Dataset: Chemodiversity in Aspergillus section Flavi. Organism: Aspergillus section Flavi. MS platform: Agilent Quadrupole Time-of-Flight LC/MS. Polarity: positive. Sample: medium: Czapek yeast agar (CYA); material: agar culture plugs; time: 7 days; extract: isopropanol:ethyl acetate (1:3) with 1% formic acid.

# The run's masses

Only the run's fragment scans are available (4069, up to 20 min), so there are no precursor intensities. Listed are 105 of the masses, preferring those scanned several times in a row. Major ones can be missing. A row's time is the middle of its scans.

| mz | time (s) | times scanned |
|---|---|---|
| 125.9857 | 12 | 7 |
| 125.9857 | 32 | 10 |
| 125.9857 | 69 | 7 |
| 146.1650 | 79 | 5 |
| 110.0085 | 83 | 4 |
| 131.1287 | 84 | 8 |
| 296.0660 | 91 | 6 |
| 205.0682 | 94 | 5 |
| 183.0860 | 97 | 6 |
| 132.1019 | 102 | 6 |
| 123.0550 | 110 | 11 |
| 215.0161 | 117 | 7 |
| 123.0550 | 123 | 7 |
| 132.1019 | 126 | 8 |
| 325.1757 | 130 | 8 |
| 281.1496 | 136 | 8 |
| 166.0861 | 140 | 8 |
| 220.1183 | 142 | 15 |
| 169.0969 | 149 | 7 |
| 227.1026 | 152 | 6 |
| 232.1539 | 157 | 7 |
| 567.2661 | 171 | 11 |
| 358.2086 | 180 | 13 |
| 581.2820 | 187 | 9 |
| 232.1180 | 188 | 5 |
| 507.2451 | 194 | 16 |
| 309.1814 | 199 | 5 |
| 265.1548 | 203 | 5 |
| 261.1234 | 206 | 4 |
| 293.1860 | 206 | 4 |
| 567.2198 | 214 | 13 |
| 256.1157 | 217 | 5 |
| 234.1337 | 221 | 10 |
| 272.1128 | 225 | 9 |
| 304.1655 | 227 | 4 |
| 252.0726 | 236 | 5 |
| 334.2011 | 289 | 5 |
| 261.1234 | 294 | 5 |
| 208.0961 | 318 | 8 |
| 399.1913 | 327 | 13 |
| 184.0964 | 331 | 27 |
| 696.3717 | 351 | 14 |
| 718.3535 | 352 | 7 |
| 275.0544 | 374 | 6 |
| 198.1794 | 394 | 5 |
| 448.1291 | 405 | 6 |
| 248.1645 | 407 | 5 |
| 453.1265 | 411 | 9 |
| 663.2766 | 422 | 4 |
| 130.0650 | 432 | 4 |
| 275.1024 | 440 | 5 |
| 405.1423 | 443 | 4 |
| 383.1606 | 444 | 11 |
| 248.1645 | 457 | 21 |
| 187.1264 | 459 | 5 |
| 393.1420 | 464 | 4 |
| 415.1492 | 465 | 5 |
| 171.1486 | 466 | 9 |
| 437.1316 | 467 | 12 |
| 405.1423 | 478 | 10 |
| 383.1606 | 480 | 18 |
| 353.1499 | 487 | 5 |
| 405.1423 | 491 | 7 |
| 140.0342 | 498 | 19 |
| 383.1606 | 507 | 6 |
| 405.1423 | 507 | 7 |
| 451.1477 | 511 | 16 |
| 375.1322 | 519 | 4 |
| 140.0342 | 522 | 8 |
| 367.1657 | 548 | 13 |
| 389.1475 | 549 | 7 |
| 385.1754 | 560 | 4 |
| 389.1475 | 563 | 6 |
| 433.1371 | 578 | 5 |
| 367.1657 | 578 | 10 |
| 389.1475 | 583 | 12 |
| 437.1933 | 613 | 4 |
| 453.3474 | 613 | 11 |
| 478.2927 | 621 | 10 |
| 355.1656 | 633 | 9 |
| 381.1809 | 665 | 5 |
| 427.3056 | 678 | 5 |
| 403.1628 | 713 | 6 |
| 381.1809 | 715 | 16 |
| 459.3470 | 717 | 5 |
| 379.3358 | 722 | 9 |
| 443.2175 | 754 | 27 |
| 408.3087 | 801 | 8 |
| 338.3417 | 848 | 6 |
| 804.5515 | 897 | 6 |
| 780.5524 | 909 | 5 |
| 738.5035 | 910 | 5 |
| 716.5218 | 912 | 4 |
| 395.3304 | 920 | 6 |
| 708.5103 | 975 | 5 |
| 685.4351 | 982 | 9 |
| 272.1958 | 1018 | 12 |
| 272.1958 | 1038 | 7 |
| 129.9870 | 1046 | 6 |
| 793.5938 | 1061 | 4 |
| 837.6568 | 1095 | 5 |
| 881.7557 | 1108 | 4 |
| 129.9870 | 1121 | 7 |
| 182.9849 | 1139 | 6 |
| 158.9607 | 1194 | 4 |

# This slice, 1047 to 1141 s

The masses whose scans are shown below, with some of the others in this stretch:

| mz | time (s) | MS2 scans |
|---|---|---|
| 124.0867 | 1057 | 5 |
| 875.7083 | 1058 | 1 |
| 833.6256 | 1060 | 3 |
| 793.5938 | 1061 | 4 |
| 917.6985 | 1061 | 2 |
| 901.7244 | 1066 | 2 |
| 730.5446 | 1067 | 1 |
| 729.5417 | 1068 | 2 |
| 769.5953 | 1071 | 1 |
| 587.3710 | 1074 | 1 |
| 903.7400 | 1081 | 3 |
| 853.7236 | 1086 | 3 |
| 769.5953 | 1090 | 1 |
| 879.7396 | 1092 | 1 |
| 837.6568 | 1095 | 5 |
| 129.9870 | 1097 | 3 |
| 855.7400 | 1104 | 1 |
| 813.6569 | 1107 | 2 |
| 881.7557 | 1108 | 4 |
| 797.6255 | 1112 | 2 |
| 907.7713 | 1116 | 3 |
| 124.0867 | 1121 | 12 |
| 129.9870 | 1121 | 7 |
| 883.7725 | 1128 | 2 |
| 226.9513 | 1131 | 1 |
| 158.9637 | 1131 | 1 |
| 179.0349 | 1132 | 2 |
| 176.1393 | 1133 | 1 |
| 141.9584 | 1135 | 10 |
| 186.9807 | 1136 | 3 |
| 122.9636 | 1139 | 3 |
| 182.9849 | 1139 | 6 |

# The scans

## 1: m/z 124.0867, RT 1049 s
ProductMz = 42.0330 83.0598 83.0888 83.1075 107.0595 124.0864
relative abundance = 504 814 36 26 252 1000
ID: Ion formula C6H10N3+; adduct and structure open. (p = 1.00).
Peaks: 124.0864 = precursor; 107.0595 = C6H7N2+ loss of NH3; 83.0598 = C4H7N2+ loss of C2H3N; 42.0330 = C2H4N+ loss of C4H6N2

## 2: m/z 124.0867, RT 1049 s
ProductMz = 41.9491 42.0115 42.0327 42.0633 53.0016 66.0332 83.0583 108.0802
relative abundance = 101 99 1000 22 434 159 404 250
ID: Ion formula C6H10N3+; adduct and structure open. A better scan would help confirm this. Some main peaks are unassigned, so the spectrum may be mixed.

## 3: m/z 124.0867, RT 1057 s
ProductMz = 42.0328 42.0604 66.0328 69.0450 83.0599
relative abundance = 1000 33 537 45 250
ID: Ion C6H10N3+, likely [M+H]+ of C6H9N3; structure open. A better scan would help confirm this. (p = 0.93).
Peaks: 83.0599 = C4H7N2+ loss of C2H3N; 69.0450 = C3H5N2+ loss of C3H5N; 66.0328 = C4H4N+ loss of C2H6N2; 42.0328 = C2H4N+ loss of C4H6N2
Candidates for C6H9N3 [M+H]+, with the chance of each: 2,4,6-trimethyl-1,3,5-triazine, Cc1nc(C)nc(C)n1, p=14%; Cyanomethine, Cc1cc(N)nc(C)n1, p=8%; 2,5-dimethylpyrimidin-4-amine, Cc1ncc(C)c(N)n1, p=3%; other, p=75%

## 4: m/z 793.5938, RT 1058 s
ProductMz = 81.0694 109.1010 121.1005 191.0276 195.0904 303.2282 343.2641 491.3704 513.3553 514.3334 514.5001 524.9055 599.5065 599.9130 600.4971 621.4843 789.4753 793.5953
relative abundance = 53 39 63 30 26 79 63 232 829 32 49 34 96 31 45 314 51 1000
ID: Ion C48H82NaO7+, likely [M+Na]+ of C48H82O7; structure open. A better scan would help confirm this. (p = 0.75).
Peaks: 793.5953 = precursor; 303.2282 = C18H32NaO2+; 121.1005 = C9H13+; 109.1010 = C8H13+; 81.0694 = C6H9+

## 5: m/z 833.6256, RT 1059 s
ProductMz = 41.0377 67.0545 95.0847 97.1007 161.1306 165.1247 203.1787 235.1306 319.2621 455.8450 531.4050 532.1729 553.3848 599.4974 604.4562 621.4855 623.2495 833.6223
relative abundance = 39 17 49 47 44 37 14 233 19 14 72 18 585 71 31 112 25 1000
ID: Ion formula probably C51H86NaO7+. (p = 0.72).
Peaks: 833.6223 = precursor; 599.4974 = C37H68NaO4+; 531.4050 = C33H55O5+; 235.1306 = C12H20NaO3+; 165.1247 = C9H18NaO+; 97.1007 = C7H13+; 95.0847 = C7H11+; 41.0377 = C3H5+
Candidates for C51H86O7 [M+Na]+, with the chance of each: CCC=CCC1C(O)CCC1CC(=O)OCC(COC(=O)CCCCCCCC=CCC=CCCCCC)OC(=O)CCCCCCCC=CCC=CCCCCC, p=25%; CCC=CCC1C(O)CCC1CC(=O)OC(COC(=O)CCCCCCCC=CCC=CCCCCC)COC(=O)CCCCCCCC=CCC=CCCCCC, p=9%; other, p=66%

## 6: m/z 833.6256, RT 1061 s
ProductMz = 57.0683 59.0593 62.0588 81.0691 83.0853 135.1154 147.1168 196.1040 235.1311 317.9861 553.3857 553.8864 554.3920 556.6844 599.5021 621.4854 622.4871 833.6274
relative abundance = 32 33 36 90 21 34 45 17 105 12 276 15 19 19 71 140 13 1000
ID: Ion formula probably C51H86NaO7+. (p = 0.72).
Peaks: 833.6274 = precursor; 599.5021 = C39H67O4+; 235.1311 = C14H19O3+; 147.1168 = C11H15+; 83.0853 = C6H11+; 81.0691 = C6H9+
Candidates for C51H86O7 [M+Na]+, with the chance of each: CCC=CCC1C(O)CCC1CC(=O)OCC(COC(=O)CCCCCCCC=CCC=CCCCCC)OC(=O)CCCCCCCC=CCC=CCCCCC, p=25%; CCC=CCC1C(O)CCC1CC(=O)OC(COC(=O)CCCCCCCC=CCC=CCCCCC)COC(=O)CCCCCCCC=CCC=CCCCCC, p=9%; other, p=66%

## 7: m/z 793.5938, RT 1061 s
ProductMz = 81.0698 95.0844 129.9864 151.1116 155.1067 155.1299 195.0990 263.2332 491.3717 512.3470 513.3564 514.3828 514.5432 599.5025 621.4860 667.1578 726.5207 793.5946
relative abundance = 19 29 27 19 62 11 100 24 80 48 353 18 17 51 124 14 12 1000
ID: Ion C48H82NaO7+, likely [M+Na]+ of C48H82O7; structure open. (p = 0.75).
Peaks: 793.5946 = precursor; 599.5025 = C39H67O4+ loss of C9H15NaO3; 513.3564 = C32H49O5+; 491.3717 = C30H51O5+; 263.2332 = C16H32NaO+; 195.0990 = C9H16NaO3+; 155.1067 = C9H15O2+; 151.1116 = C10H15O+; 95.0844 = C7H11+; 81.0698 = C6H9+

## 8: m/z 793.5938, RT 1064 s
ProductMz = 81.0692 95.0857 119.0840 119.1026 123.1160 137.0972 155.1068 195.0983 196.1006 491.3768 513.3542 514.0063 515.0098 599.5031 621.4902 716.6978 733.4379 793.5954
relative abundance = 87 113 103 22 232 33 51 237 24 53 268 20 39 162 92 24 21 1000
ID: Ion C48H82NaO7+, likely [M+Na]+ of C48H82O7; structure open. A better scan would help confirm this. (p = 0.75).
Peaks: 793.5954 = precursor; 599.5031 = C39H67O4+ loss of C9H15NaO3; 195.0983 = C9H16NaO3+; 155.1068 = C9H15O2+; 123.1160 = C9H15+; 95.0857 = C7H11+; 81.0692 = C6H9+

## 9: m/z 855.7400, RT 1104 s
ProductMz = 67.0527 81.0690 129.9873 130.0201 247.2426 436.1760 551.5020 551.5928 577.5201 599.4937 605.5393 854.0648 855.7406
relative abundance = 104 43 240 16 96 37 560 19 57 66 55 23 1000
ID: Ion formula probably C53H100NaO6+. (p = 0.66).
Peaks: 855.7406 = precursor; 551.5020 = C35H67O4+; 81.0690 = C6H9+

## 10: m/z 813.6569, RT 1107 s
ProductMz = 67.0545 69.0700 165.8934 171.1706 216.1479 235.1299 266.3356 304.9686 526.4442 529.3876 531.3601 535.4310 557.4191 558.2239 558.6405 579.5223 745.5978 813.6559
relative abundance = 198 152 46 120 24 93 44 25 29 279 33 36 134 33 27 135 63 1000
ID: By mass alone: 69.0700 C5H9+, 67.0545 C5H7+. No formula scored well. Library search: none.

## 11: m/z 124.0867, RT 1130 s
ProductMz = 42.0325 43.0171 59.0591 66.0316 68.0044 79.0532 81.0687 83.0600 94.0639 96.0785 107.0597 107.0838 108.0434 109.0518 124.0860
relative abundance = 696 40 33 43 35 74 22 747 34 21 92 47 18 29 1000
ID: Ion formula C6H10N3+; adduct and structure open. A better scan would help confirm this. (p = 0.98).
Peaks: 124.0860 = precursor; 107.0597 = C6H7N2+ loss of NH3; 83.0600 = C4H7N2+ loss of C2H3N

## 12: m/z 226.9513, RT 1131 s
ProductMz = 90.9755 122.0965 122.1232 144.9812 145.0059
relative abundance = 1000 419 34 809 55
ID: Reads as salt cluster ion. (p = 0.65)

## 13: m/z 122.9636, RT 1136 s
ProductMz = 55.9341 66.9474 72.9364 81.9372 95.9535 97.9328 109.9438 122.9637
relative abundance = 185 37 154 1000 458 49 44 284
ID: Reads as inorganic or metal-containing ion. (p = 0.80)

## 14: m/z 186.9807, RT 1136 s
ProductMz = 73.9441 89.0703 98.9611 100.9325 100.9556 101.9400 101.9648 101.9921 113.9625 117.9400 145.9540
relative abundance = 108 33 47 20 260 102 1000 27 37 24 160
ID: Reads as inorganic or metal-containing ion. (p = 0.65)

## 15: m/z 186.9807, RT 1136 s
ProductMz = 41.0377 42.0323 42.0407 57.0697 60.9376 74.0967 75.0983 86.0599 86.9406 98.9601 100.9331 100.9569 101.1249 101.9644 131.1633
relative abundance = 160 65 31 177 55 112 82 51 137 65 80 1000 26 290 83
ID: No formula scored well. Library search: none.

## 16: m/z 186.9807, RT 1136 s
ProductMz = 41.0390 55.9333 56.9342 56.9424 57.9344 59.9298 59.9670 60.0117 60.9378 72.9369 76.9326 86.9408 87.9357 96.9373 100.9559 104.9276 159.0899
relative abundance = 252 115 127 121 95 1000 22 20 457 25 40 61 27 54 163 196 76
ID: Reads as inorganic or metal-containing ion. (p = 0.65)

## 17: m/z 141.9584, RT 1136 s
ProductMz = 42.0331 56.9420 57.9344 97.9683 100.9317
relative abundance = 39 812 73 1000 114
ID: Reads as inorganic or metal-containing ion. (p = 0.80)

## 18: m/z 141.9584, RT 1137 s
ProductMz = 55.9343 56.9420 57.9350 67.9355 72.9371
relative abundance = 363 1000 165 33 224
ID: Reads as inorganic or metal-containing ion. (p = 0.80)

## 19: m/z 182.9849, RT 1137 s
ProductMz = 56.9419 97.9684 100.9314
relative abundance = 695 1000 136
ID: Likely iron adduct ion: FeC5H7N2O2+. (p = 0.81)

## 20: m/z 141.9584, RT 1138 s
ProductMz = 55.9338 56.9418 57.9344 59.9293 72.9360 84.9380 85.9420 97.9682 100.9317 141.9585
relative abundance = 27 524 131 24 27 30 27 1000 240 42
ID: Reads as inorganic or metal-containing ion. (p = 0.80)

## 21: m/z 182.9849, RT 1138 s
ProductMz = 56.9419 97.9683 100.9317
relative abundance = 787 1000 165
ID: Likely iron adduct ion: FeC5H7N2O2+. (p = 0.81)

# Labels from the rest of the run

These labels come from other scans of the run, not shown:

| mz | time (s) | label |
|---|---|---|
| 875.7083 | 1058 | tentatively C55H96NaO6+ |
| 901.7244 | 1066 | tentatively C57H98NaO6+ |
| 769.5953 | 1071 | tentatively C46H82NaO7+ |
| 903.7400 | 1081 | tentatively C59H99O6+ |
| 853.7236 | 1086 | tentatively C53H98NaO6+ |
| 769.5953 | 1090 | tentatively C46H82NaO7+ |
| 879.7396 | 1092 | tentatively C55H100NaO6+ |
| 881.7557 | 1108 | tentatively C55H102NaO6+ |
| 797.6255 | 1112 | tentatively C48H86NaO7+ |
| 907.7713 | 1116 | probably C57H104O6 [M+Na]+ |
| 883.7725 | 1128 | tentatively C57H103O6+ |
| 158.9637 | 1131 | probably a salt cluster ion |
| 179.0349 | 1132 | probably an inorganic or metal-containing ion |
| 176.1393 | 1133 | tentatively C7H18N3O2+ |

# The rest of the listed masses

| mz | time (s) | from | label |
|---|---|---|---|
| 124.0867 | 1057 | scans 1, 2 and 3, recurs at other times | probably C6H9N3 [M+H]+ (perhaps background, or a peak's tail) |
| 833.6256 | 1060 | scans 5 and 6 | tentatively C51H86NaO7+ |
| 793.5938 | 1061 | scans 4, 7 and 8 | probably C48H82O7 [M+Na]+ |
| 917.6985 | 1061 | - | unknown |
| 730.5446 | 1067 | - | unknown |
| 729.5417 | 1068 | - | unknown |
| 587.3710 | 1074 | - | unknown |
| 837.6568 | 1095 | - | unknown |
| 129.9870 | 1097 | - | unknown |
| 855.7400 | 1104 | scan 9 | tentatively C53H100NaO6+ |
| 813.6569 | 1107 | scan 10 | unknown |
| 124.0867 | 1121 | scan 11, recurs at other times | probably C6H10N3+ (perhaps background, or a peak's tail) |
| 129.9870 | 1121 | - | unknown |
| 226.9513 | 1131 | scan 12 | probably a salt cluster ion |
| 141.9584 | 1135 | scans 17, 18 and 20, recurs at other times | probably an inorganic or metal-containing ion (perhaps background, or a peak's tail) |
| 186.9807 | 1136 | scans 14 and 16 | probably an inorganic or metal-containing ion |
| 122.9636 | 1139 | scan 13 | probably an inorganic or metal-containing ion |
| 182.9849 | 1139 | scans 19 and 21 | probably an iron adduct ion |